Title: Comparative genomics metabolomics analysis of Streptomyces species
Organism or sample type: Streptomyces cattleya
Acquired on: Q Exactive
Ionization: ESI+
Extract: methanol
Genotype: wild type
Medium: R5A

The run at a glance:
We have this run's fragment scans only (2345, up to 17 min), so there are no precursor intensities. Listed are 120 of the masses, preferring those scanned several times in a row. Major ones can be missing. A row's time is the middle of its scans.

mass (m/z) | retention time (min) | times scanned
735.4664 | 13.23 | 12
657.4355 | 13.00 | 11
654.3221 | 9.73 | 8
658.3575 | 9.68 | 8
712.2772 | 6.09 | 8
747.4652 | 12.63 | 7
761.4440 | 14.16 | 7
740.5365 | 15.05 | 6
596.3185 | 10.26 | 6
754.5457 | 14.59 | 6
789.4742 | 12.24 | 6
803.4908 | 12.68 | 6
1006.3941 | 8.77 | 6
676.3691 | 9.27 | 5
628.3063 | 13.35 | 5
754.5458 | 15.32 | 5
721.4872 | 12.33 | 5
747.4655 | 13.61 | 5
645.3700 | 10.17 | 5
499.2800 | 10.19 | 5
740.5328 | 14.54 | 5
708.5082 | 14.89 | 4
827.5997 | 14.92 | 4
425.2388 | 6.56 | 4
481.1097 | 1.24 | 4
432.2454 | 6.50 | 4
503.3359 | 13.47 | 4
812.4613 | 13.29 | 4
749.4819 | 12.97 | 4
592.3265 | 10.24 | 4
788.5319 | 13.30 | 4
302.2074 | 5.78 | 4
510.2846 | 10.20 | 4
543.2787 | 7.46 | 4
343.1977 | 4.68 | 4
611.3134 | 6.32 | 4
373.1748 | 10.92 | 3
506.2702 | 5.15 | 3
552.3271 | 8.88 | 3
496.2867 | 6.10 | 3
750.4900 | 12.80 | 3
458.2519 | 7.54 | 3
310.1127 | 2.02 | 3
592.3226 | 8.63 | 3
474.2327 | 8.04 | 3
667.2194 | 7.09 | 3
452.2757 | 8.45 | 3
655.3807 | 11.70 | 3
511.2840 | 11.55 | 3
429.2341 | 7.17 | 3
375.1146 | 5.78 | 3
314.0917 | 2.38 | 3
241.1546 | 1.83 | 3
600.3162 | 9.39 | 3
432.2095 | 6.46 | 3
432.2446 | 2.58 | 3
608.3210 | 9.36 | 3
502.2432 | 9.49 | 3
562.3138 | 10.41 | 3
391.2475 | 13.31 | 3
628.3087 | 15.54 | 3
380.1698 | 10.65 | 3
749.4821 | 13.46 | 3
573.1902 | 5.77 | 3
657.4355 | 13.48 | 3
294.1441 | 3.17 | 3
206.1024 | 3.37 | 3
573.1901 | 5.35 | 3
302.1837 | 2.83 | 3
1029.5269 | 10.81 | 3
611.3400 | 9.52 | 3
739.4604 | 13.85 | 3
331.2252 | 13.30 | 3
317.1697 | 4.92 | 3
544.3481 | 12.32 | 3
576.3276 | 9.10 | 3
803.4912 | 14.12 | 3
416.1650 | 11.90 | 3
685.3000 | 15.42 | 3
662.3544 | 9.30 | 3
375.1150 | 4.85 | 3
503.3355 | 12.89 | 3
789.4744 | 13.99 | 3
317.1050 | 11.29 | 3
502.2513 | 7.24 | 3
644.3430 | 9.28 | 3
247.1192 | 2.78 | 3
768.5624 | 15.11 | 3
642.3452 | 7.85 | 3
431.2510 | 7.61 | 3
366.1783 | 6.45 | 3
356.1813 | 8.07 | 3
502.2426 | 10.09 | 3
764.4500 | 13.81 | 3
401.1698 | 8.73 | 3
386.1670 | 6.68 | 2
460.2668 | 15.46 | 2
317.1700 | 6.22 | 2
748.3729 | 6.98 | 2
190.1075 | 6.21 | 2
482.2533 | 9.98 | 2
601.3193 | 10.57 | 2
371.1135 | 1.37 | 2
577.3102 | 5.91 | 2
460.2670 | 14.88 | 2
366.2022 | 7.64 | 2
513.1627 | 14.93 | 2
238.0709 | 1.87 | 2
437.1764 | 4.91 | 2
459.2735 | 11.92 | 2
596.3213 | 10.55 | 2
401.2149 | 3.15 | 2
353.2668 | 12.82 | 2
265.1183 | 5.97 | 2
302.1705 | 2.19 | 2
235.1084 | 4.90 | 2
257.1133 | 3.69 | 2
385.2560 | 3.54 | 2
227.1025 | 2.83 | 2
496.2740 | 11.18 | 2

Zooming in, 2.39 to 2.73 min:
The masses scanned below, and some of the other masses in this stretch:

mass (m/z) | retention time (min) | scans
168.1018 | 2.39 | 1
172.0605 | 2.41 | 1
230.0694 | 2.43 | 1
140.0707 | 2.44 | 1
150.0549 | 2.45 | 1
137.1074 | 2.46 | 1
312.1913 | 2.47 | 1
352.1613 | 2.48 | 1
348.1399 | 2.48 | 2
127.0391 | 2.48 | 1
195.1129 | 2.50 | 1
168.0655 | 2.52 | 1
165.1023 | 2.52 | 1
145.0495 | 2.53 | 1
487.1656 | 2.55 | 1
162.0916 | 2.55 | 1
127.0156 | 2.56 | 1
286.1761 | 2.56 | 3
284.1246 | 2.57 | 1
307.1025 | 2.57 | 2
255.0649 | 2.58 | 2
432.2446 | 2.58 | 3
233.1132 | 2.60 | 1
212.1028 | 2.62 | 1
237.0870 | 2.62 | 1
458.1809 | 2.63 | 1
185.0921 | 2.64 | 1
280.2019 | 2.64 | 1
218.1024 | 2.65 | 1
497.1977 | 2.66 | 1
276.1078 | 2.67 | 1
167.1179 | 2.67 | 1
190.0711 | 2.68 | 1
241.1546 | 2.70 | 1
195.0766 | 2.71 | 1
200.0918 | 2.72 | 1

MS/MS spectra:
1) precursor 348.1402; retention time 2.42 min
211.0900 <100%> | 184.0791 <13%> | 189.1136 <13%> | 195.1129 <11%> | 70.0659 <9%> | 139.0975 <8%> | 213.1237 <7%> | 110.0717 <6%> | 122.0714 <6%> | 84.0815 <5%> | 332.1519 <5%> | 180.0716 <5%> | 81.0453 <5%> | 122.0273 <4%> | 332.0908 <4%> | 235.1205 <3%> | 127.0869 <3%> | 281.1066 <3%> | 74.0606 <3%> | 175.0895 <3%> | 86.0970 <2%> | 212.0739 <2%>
Small ions: 122.0714 C6H8N3+, 110.0717 C5H8N3+.

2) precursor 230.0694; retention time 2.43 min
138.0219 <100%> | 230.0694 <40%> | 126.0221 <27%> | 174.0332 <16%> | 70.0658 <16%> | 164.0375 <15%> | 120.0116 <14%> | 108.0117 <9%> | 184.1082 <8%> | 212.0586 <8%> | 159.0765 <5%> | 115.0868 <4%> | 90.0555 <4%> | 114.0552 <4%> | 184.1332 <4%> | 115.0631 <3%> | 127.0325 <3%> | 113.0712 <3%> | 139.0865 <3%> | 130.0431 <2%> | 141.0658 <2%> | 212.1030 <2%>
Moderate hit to TES, O=S(=O)(O)CCNC(CO)(CO)CO; C6H15NO6S as [M+H]+. The formula is firmer than the structure.
Assigned peaks: m/z 230.0694 C6H16NO6S+ precursor; m/z 212.0586 C6H14NO5S+; m/z 164.0375 C5H10NO3S+; m/z 138.0219 C3H8NO3S+; m/z 126.0221 C2H8NO3S+; m/z 120.0116 C3H6NO2S+; m/z 108.0117 C2H6NO2S+

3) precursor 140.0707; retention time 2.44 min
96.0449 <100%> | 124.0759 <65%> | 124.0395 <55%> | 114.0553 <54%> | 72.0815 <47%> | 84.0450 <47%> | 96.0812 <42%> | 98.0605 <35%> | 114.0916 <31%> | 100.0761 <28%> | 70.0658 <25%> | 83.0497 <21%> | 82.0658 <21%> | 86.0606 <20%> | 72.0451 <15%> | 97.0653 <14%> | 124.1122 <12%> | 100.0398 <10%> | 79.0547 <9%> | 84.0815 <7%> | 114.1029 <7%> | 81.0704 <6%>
The ion is C7H10NO2+. Estimated probability 0.99.
Assigned peaks: m/z 124.0395 C6H6NO2+; m/z 114.0553 C5H8NO2+; m/z 100.0398 C4H6NO2+; m/z 98.0605 C5H8NO+; m/z 97.0653 C6H9O+; m/z 96.0812 C6H10N+; m/z 96.0449 C5H6NO+; m/z 86.0606 C4H8NO+; m/z 84.0815 C5H10N+; m/z 84.0450 C4H6NO+; m/z 83.0497 C5H7O+; m/z 82.0658 C5H8N+; m/z 81.0704 C6H9+; m/z 79.0547 C6H7+; m/z 72.0451 C3H6NO+; m/z 70.0658 C4H8N+

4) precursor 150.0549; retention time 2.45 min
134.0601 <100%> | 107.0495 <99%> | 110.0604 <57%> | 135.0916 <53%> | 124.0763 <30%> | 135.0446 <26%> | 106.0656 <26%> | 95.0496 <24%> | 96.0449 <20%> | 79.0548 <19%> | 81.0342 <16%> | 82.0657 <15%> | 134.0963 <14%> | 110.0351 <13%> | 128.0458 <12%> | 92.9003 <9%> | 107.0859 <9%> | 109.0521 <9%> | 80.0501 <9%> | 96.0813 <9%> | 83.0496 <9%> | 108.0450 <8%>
The ion is C8H8NO2+. Estimated probability 1.00.
Assigned peaks: m/z 108.0450 C6H6NO+; m/z 107.0495 C7H7O+; m/z 106.0656 C7H8N+; m/z 96.0449 C5H6NO+; m/z 95.0496 C6H7O+; m/z 83.0496 C5H7O+; m/z 81.0342 C5H5O+; m/z 80.0501 C5H6N+; m/z 79.0548 C6H7+

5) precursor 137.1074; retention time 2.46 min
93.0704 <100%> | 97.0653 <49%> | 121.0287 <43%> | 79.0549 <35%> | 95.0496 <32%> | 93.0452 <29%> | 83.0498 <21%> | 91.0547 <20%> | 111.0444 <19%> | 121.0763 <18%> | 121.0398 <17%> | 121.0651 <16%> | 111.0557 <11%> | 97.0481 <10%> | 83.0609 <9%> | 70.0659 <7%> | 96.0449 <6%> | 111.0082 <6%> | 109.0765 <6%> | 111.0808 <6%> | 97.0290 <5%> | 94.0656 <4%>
Tentative composition C8H13N2+. Some main peaks are unassigned, so the spectrum may be mixed.

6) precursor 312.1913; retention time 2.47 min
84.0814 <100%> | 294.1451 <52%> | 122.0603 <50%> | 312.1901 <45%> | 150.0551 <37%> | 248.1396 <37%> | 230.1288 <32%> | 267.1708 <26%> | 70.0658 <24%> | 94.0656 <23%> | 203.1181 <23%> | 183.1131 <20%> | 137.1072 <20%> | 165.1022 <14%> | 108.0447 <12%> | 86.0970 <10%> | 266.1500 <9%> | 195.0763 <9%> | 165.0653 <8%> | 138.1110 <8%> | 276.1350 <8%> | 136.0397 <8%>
Ion C15H26N3O4+, likely [M+H]+ of C15H25N3O4; structure open. A better scan would help confirm this. Estimated probability 0.74.
Ranked candidates for C15H25N3O4 [M+H]+: Val-pro-pro, CC(C)C(N)C(=O)N1CCCC1C(=O)N1CCCC1C(=O)O, p=31%; Pro-Val-Pro, CC(C)C(NC(=O)C1CCCN1)C(=O)N1CCCC1C(=O)O, p=4%; CCCC(N)C(=O)N1CCCC1C(=O)N1CCCC1C(=O)O (in silico), p=3%; other, p=62%
Assigned peaks: m/z 312.1901 C15H26N3O4+ precursor; m/z 267.1708 C14H23N2O3+; m/z 266.1500 C13H20N3O3+; m/z 248.1396 C13H18N3O2+; m/z 230.1288 C13H16N3O+; m/z 203.1181 C12H15N2O+; m/z 195.0763 C9H11N2O3+; m/z 183.1131 C9H15N2O2+; m/z 165.1022 C9H13N2O+; m/z 165.0653 C8H9N2O2+; m/z 150.0551 C8H8NO2+; m/z 137.1072 C8H13N2+; m/z 136.0397 C7H6NO2+; m/z 122.0603 C7H8NO+; m/z 108.0447 C6H6NO+; m/z 94.0656 C6H8N+; m/z 86.0970 C5H12N+; m/z 84.0814 C5H10N+; m/z 70.0658 C4H8N+

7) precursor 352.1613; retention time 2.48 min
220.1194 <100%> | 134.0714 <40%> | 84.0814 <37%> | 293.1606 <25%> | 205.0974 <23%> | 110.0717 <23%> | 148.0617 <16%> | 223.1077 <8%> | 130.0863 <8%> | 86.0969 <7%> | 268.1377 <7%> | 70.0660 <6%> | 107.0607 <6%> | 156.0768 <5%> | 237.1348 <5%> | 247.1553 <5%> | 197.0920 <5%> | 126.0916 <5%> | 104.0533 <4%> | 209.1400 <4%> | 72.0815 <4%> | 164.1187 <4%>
Ion C15H22N5O5+, likely [M+H]+ of C15H21N5O5; structure open. Estimated probability 0.87.
Assigned peaks: m/z 293.1606 C14H21N4O3+; m/z 247.1553 C13H19N4O+; m/z 237.1348 C11H17N4O2+; m/z 223.1077 C11H15N2O3+; m/z 220.1194 C10H14N5O+; m/z 209.1400 C10H17N4O+; m/z 205.0974 C11H13N2O2+; m/z 197.0920 C9H13N2O3+; m/z 156.0768 C6H10N3O2+; m/z 148.0617 C6H6N5+; m/z 134.0714 C7H8N3+; m/z 130.0863 C6H12NO2+; m/z 126.0916 C7H12NO+; m/z 110.0717 C5H8N3+; m/z 107.0607 C6H7N2+; m/z 86.0969 C5H12N+; m/z 84.0814 C5H10N+; m/z 72.0815 C4H10N+; m/z 70.0660 C4H8N+

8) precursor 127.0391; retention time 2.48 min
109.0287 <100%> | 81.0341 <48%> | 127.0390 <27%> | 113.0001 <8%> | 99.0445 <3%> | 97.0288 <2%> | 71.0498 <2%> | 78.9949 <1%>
The ion is C6H7O3+. Estimated probability 1.00.
Assigned peaks: m/z 127.0390 C6H7O3+ precursor; m/z 109.0287 C6H5O2+; m/z 81.0341 C5H5O+

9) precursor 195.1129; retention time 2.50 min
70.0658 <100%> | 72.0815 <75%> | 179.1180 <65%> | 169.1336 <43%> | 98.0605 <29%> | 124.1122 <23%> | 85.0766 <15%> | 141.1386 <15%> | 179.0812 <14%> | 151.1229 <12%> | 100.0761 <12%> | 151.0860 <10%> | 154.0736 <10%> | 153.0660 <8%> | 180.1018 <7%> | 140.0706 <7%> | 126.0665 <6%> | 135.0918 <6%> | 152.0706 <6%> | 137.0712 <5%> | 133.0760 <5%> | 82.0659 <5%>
Ion C10H15N2O2+, likely [M+H]+ of C10H14N2O2; structure open. Estimated probability 0.83.
Assigned peaks: m/z 179.0812 C9H11N2O2+; m/z 153.0660 C7H9N2O2+; m/z 152.0706 C8H10NO2+; m/z 151.1229 C9H15N2+; m/z 151.0860 C8H11N2O+; m/z 140.0706 C7H10NO2+; m/z 137.0712 C7H9N2O+; m/z 135.0918 C8H11N2+; m/z 133.0760 C8H9N2+; m/z 124.1122 C8H14N+; m/z 100.0761 C5H10NO+; m/z 98.0605 C5H8NO+; m/z 85.0766 C4H9N2+; m/z 82.0659 C5H8N+; m/z 72.0815 C4H10N+; m/z 70.0658 C4H8N+

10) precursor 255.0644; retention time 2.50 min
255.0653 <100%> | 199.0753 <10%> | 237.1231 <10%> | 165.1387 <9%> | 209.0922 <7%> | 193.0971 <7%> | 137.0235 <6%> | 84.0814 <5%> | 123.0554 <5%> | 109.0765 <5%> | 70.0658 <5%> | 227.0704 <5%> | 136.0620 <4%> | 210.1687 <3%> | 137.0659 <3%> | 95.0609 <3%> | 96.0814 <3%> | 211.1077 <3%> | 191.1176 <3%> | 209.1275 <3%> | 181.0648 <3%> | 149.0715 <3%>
Neutral losses: CO to 227.0704, C2H2O3 to 181.0648. Small ions: 136.0620 C5H6N5+, 123.0554 C6H7N2O+, 109.0765 C6H9N2+, 96.0814 C6H10N+, 95.0609 C5H7N2+, 84.0814 C5H10N+. Possible markers: 136.0620 (protonated adenine), 84.0814 (lysine or pipecolate immonium).

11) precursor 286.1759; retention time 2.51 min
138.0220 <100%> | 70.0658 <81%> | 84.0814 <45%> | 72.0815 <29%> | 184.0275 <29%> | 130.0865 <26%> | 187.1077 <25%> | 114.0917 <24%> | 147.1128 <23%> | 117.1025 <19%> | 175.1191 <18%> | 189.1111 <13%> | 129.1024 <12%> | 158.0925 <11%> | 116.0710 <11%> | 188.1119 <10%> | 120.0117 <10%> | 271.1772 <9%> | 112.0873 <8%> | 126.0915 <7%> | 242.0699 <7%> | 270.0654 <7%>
Ion C13H24N3O4+, likely [M+H]+ of C13H23N3O4; structure open. Estimated probability 0.82.
Assigned peaks: m/z 187.1077 C8H15N2O3+; m/z 158.0925 C6H12N3O2+; m/z 147.1128 C6H15N2O2+; m/z 130.0865 C6H12NO2+; m/z 129.1024 C6H13N2O+; m/z 126.0915 C7H12NO+; m/z 117.1025 C5H13N2O+; m/z 116.0710 C5H10NO2+; m/z 114.0917 C6H12NO+; m/z 112.0873 C5H10N3+; m/z 84.0814 C5H10N+; m/z 72.0815 C4H10N+; m/z 70.0658 C4H8N+

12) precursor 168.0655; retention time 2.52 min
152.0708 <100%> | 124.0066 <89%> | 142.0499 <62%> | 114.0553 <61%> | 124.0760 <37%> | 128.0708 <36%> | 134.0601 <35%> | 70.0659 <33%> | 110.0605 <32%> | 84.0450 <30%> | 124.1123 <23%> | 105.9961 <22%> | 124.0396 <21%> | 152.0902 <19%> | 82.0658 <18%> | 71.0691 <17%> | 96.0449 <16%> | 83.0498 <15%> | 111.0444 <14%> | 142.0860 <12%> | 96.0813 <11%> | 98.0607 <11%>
The ion is C8H10NO3+. Estimated probability 0.99.
Assigned peaks: m/z 142.0499 C6H8NO3+; m/z 124.0760 C7H10NO+; m/z 124.0396 C6H6NO2+; m/z 114.0553 C5H8NO2+; m/z 111.0444 C6H7O2+; m/z 110.0605 C6H8NO+; m/z 98.0607 C5H8NO+; m/z 96.0813 C6H10N+; m/z 96.0449 C5H6NO+; m/z 84.0450 C4H6NO+; m/z 83.0498 C5H7O+; m/z 82.0658 C5H8N+; m/z 70.0659 C4H8N+

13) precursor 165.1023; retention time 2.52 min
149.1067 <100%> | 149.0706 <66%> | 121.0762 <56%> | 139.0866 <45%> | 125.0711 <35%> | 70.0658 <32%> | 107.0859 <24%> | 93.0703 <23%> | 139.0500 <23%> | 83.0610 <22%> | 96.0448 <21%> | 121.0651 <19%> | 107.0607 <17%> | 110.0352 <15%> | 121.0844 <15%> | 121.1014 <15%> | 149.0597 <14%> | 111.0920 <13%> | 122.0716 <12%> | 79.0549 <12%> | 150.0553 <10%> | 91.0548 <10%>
The ion is C9H13N2O+. Estimated probability 0.99.
Assigned peaks: m/z 149.0706 C8H9N2O+; m/z 139.0866 C7H11N2O+; m/z 125.0711 C6H9N2O+; m/z 121.0762 C7H9N2+; m/z 121.0651 C8H9O+; m/z 111.0920 C6H11N2+; m/z 107.0859 C8H11+; m/z 107.0607 C6H7N2+; m/z 96.0448 C5H6NO+; m/z 93.0703 C7H9+; m/z 91.0548 C7H7+; m/z 83.0610 C4H7N2+; m/z 79.0549 C6H7+; m/z 70.0658 C4H8N+

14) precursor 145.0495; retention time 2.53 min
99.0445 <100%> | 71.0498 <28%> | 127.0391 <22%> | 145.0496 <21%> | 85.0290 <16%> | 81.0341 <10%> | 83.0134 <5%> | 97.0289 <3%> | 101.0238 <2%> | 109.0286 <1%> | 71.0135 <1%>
The ion is C6H9O4+. Estimated probability 1.00.
Assigned peaks: m/z 145.0496 C6H9O4+ precursor; m/z 127.0391 C6H7O3+; m/z 99.0445 C5H7O2+; m/z 85.0290 C4H5O2+; m/z 83.0134 C4H3O2+; m/z 81.0341 C5H5O+; m/z 71.0498 C4H7O+

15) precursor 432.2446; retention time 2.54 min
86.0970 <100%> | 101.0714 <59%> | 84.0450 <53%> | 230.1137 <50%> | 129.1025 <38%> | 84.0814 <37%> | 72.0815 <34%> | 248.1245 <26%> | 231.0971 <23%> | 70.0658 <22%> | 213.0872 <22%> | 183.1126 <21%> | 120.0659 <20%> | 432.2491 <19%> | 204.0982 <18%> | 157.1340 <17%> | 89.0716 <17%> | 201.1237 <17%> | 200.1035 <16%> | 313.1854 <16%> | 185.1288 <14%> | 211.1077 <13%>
Ion C18H34N5O7+, likely [M+H]+ of C18H33N5O7; structure open. Estimated probability 0.99.
Assigned peaks: m/z 432.2491 C18H34N5O7+ precursor; m/z 248.1245 C9H18N3O5+; m/z 231.0971 C9H15N2O5+; m/z 230.1137 C9H16N3O4+; m/z 213.0872 C9H13N2O4+; m/z 211.1077 C10H15N2O3+; m/z 204.0982 C7H14N3O4+; m/z 201.1237 C9H17N2O3+; m/z 200.1035 C8H14N3O3+; m/z 185.1288 C9H17N2O2+; m/z 183.1126 C9H15N2O2+; m/z 157.1340 C8H17N2O+; m/z 129.1025 C6H13N2O+; m/z 120.0659 C4H10NO3+; m/z 101.0714 C4H9N2O+; m/z 89.0716 C3H9N2O+; m/z 86.0970 C5H12N+; m/z 84.0814 C5H10N+; m/z 84.0450 C4H6NO+; m/z 72.0815 C4H10N+; m/z 70.0658 C4H8N+

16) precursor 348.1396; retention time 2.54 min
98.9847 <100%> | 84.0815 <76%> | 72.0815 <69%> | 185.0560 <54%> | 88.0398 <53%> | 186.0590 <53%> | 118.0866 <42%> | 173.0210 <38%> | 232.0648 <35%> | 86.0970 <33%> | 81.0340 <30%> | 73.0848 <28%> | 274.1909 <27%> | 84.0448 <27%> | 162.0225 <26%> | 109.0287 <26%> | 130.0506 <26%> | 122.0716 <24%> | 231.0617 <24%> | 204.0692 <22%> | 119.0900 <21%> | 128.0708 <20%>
Small ions: 130.0506 C5H8NO3+, 128.0708 C6H10NO2+, 122.0716 C6H8N3+, 118.0866 C5H12NO2+, 109.0287 C6H5O2+, 88.0398 C3H6NO2+, 86.0970 C5H12N+, 84.0448 C4H6NO+, 81.0340 C5H5O+. Possible markers: 86.0970 (leucine or isoleucine immonium), 84.0448 (glutamate or glutamine fragment).

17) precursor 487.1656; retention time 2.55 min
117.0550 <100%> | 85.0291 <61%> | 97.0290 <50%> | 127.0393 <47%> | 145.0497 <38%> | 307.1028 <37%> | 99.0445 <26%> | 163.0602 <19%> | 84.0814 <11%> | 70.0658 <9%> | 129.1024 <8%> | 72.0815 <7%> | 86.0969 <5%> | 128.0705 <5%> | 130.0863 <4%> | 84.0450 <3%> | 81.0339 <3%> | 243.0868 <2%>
Neutral losses: C6H12O6 to 307.1028, C12H20O10 to 163.0602. Small ions: 163.0602 C6H11O5+, 145.0497 C6H9O4+, 129.1024 C6H13N2O+, 127.0393 C6H7O3+, 117.0550 C5H9O3+, 99.0445 C5H7O2+, 97.0290 C5H5O2+, 86.0969 C5H12N+, 84.0814 C5H10N+. Possible markers: 163.0602 (hexose oxonium).

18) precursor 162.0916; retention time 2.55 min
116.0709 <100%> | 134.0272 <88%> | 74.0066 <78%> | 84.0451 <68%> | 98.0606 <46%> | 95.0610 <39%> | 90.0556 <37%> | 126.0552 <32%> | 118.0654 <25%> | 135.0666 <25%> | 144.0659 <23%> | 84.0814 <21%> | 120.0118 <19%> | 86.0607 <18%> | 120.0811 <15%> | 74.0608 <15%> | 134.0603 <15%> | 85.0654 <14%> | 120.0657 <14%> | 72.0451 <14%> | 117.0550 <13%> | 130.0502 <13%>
Tentative composition C10H12NO+. The call may need more than this one scan.

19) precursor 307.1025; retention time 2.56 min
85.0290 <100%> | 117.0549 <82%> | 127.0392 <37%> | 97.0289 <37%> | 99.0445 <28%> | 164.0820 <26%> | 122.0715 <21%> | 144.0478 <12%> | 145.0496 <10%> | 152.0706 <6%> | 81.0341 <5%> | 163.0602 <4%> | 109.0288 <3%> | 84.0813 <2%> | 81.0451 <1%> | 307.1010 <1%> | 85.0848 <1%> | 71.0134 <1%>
The ion is C12H19O9+. Possibly formed in the source. Estimated probability 0.92.
Assigned peaks: m/z 307.1010 C12H19O9+ precursor; m/z 163.0602 C6H11O5+; m/z 145.0496 C6H9O4+; m/z 127.0392 C6H7O3+; m/z 117.0549 C5H9O3+; m/z 99.0445 C5H7O2+; m/z 97.0289 C5H5O2+; m/z 85.0290 C4H5O2+; m/z 81.0341 C5H5O+

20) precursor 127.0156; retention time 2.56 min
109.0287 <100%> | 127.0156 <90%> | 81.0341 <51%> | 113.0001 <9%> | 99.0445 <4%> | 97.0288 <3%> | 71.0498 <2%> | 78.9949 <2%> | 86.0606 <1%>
The ion is C2H8O4P+. Some main peaks are unassigned, so the spectrum may be mixed.

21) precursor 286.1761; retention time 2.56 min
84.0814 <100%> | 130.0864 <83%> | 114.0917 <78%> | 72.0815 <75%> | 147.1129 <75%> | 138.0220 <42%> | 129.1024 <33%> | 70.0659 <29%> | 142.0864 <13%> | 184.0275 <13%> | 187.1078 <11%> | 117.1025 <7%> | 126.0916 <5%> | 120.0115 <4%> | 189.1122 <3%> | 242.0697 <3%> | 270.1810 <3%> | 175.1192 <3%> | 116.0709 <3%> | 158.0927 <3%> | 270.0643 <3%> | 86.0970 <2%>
Ion C13H24N3O4+, likely [M+H]+ of C13H23N3O4; structure open. Estimated probability 0.70.
Assigned peaks: m/z 187.1078 C8H15N2O3+; m/z 147.1129 C6H15N2O2+; m/z 142.0864 C7H12NO2+; m/z 130.0864 C6H12NO2+; m/z 129.1024 C6H13N2O+; m/z 126.0916 C7H12NO+; m/z 117.1025 C5H13N2O+; m/z 114.0917 C6H12NO+; m/z 84.0814 C5H10N+; m/z 72.0815 C4H10N+; m/z 70.0659 C4H8N+

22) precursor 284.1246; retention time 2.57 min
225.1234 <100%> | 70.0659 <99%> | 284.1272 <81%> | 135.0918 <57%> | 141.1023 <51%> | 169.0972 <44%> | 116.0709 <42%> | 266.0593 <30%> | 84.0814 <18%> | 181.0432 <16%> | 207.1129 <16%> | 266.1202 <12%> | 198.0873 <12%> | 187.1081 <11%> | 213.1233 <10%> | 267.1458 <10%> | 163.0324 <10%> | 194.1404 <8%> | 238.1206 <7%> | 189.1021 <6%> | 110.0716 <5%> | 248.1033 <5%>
Small ions: 169.0972 C8H13N2O2+, 141.1023 C7H13N2O+, 135.0918 C8H11N2+, 116.0709 C5H10NO2+, 110.0716 C5H8N3+.

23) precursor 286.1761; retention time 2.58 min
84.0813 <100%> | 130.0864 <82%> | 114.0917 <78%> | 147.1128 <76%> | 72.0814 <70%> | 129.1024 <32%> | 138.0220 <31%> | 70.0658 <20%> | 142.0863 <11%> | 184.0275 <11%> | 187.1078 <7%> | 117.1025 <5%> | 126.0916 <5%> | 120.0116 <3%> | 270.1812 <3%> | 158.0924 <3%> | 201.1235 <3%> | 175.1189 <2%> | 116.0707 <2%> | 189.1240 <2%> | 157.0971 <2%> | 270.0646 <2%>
Ion C13H24N3O4+, likely [M+H]+ of C13H23N3O4; structure open. Estimated probability 0.70.
Assigned peaks: m/z 187.1078 C8H15N2O3+; m/z 147.1128 C6H15N2O2+; m/z 142.0863 C7H12NO2+; m/z 130.0864 C6H12NO2+; m/z 129.1024 C6H13N2O+; m/z 126.0916 C7H12NO+; m/z 117.1025 C5H13N2O+; m/z 114.0917 C6H12NO+; m/z 84.0813 C5H10N+; m/z 72.0814 C4H10N+; m/z 70.0658 C4H8N+

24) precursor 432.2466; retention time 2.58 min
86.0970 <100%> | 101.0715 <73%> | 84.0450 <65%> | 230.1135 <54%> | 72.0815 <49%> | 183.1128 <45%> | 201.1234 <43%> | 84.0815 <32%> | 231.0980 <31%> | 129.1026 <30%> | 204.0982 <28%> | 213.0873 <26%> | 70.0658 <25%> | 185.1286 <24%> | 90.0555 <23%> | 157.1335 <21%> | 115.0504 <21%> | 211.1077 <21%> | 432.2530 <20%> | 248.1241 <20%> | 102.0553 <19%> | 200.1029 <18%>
Ion C18H34N5O7+, likely [M+H]+ of C18H33N5O7; structure open. Estimated probability 0.99.
Assigned peaks: m/z 248.1241 C9H18N3O5+; m/z 231.0980 C9H15N2O5+; m/z 230.1135 C9H16N3O4+; m/z 213.0873 C9H13N2O4+; m/z 211.1077 C10H15N2O3+; m/z 204.0982 C7H14N3O4+; m/z 201.1234 C9H17N2O3+; m/z 200.1029 C8H14N3O3+; m/z 185.1286 C9H17N2O2+; m/z 183.1128 C9H15N2O2+; m/z 157.1335 C8H17N2O+; m/z 129.1026 C6H13N2O+; m/z 115.0504 C4H7N2O2+; m/z 102.0553 C4H8NO2+; m/z 101.0715 C4H9N2O+; m/z 90.0555 C3H8NO2+; m/z 86.0970 C5H12N+; m/z 84.0815 C5H10N+; m/z 84.0450 C4H6NO+; m/z 72.0815 C4H10N+; m/z 70.0658 C4H8N+

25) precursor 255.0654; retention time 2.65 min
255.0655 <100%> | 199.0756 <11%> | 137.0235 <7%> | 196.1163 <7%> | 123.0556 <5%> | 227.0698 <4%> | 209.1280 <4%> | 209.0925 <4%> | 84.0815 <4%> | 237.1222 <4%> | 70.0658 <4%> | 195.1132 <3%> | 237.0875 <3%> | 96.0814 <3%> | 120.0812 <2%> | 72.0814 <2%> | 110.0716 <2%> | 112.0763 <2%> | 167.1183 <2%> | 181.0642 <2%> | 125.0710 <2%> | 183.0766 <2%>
Neutral losses: CO to 227.0698. Small ions: 125.0710 C6H9N2O+, 123.0556 C6H7N2O+, 120.0812 C8H10N+, 112.0763 C6H10NO+, 110.0716 C5H8N3+, 96.0814 C6H10N+, 72.0814 C4H10N+. Possible markers: 120.0812 (phenylalanine immonium), 110.0716 (histidine immonium).

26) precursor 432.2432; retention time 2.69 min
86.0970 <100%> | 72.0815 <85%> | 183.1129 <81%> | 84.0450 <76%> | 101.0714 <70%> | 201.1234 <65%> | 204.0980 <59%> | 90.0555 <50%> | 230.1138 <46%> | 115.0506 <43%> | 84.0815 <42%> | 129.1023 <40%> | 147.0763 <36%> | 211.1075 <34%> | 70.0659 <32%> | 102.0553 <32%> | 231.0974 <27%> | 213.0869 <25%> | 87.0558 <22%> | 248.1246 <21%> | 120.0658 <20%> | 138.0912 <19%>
Small ions: 147.0763 C5H11N2O3+, 138.0912 C8H12NO+, 129.1023 C6H13N2O+, 120.0658 C4H10NO3+, 115.0506 C4H7N2O2+, 102.0553 C4H8NO2+, 101.0714 C4H9N2O+, 90.0555 C3H8NO2+, 87.0558 C3H7N2O+, 86.0970 C5H12N+, 84.0450 C4H6NO+. Possible markers: 86.0970 (leucine or isoleucine immonium), 84.0450 (glutamate or glutamine fragment).

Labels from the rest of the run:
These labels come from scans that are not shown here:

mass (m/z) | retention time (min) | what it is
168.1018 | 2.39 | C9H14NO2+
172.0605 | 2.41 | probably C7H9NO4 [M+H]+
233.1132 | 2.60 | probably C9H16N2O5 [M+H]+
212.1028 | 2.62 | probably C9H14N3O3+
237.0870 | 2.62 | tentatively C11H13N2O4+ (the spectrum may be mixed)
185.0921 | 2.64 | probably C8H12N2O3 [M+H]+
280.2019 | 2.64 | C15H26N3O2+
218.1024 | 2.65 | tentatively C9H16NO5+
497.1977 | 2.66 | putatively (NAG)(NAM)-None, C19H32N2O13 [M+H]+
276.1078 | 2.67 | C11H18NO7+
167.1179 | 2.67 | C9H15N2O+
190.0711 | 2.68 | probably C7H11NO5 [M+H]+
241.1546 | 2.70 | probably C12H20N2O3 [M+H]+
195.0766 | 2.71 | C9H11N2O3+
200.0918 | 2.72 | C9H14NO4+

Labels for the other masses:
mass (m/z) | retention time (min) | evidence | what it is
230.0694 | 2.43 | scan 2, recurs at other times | tentatively TES or an isomer, C6H15NO6S [M+H]+, usually a lab contaminant (perhaps background, or a peak's tail)
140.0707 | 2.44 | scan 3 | C7H10NO2+
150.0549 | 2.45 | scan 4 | C8H8NO2+
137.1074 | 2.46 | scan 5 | tentatively C8H13N2+ (the spectrum may be mixed)
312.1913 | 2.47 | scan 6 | probably C15H25N3O4 [M+H]+
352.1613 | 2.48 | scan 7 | probably C15H21N5O5 [M+H]+
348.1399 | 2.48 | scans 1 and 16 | unknown
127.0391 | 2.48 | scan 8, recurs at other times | C6H7O3+ (perhaps background, or a peak's tail)
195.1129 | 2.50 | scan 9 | probably C10H14N2O2 [M+H]+
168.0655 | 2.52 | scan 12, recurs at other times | C8H10NO3+ (perhaps background, or a peak's tail)
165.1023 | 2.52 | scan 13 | C9H13N2O+
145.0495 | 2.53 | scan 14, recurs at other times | C6H9O4+ (perhaps background, or a peak's tail)
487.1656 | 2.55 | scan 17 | unknown
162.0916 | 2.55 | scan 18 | tentatively C10H12NO+
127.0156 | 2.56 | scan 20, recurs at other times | probably C2H8O4P+ (the spectrum may be mixed) (perhaps background, or a peak's tail)
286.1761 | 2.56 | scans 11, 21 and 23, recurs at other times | probably C13H23N3O4 [M+H]+ (perhaps background, or a peak's tail)
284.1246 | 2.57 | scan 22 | unknown
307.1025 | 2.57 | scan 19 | probably C12H19O9+
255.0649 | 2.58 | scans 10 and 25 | unknown
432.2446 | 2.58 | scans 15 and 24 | probably C18H33N5O7 [M+H]+
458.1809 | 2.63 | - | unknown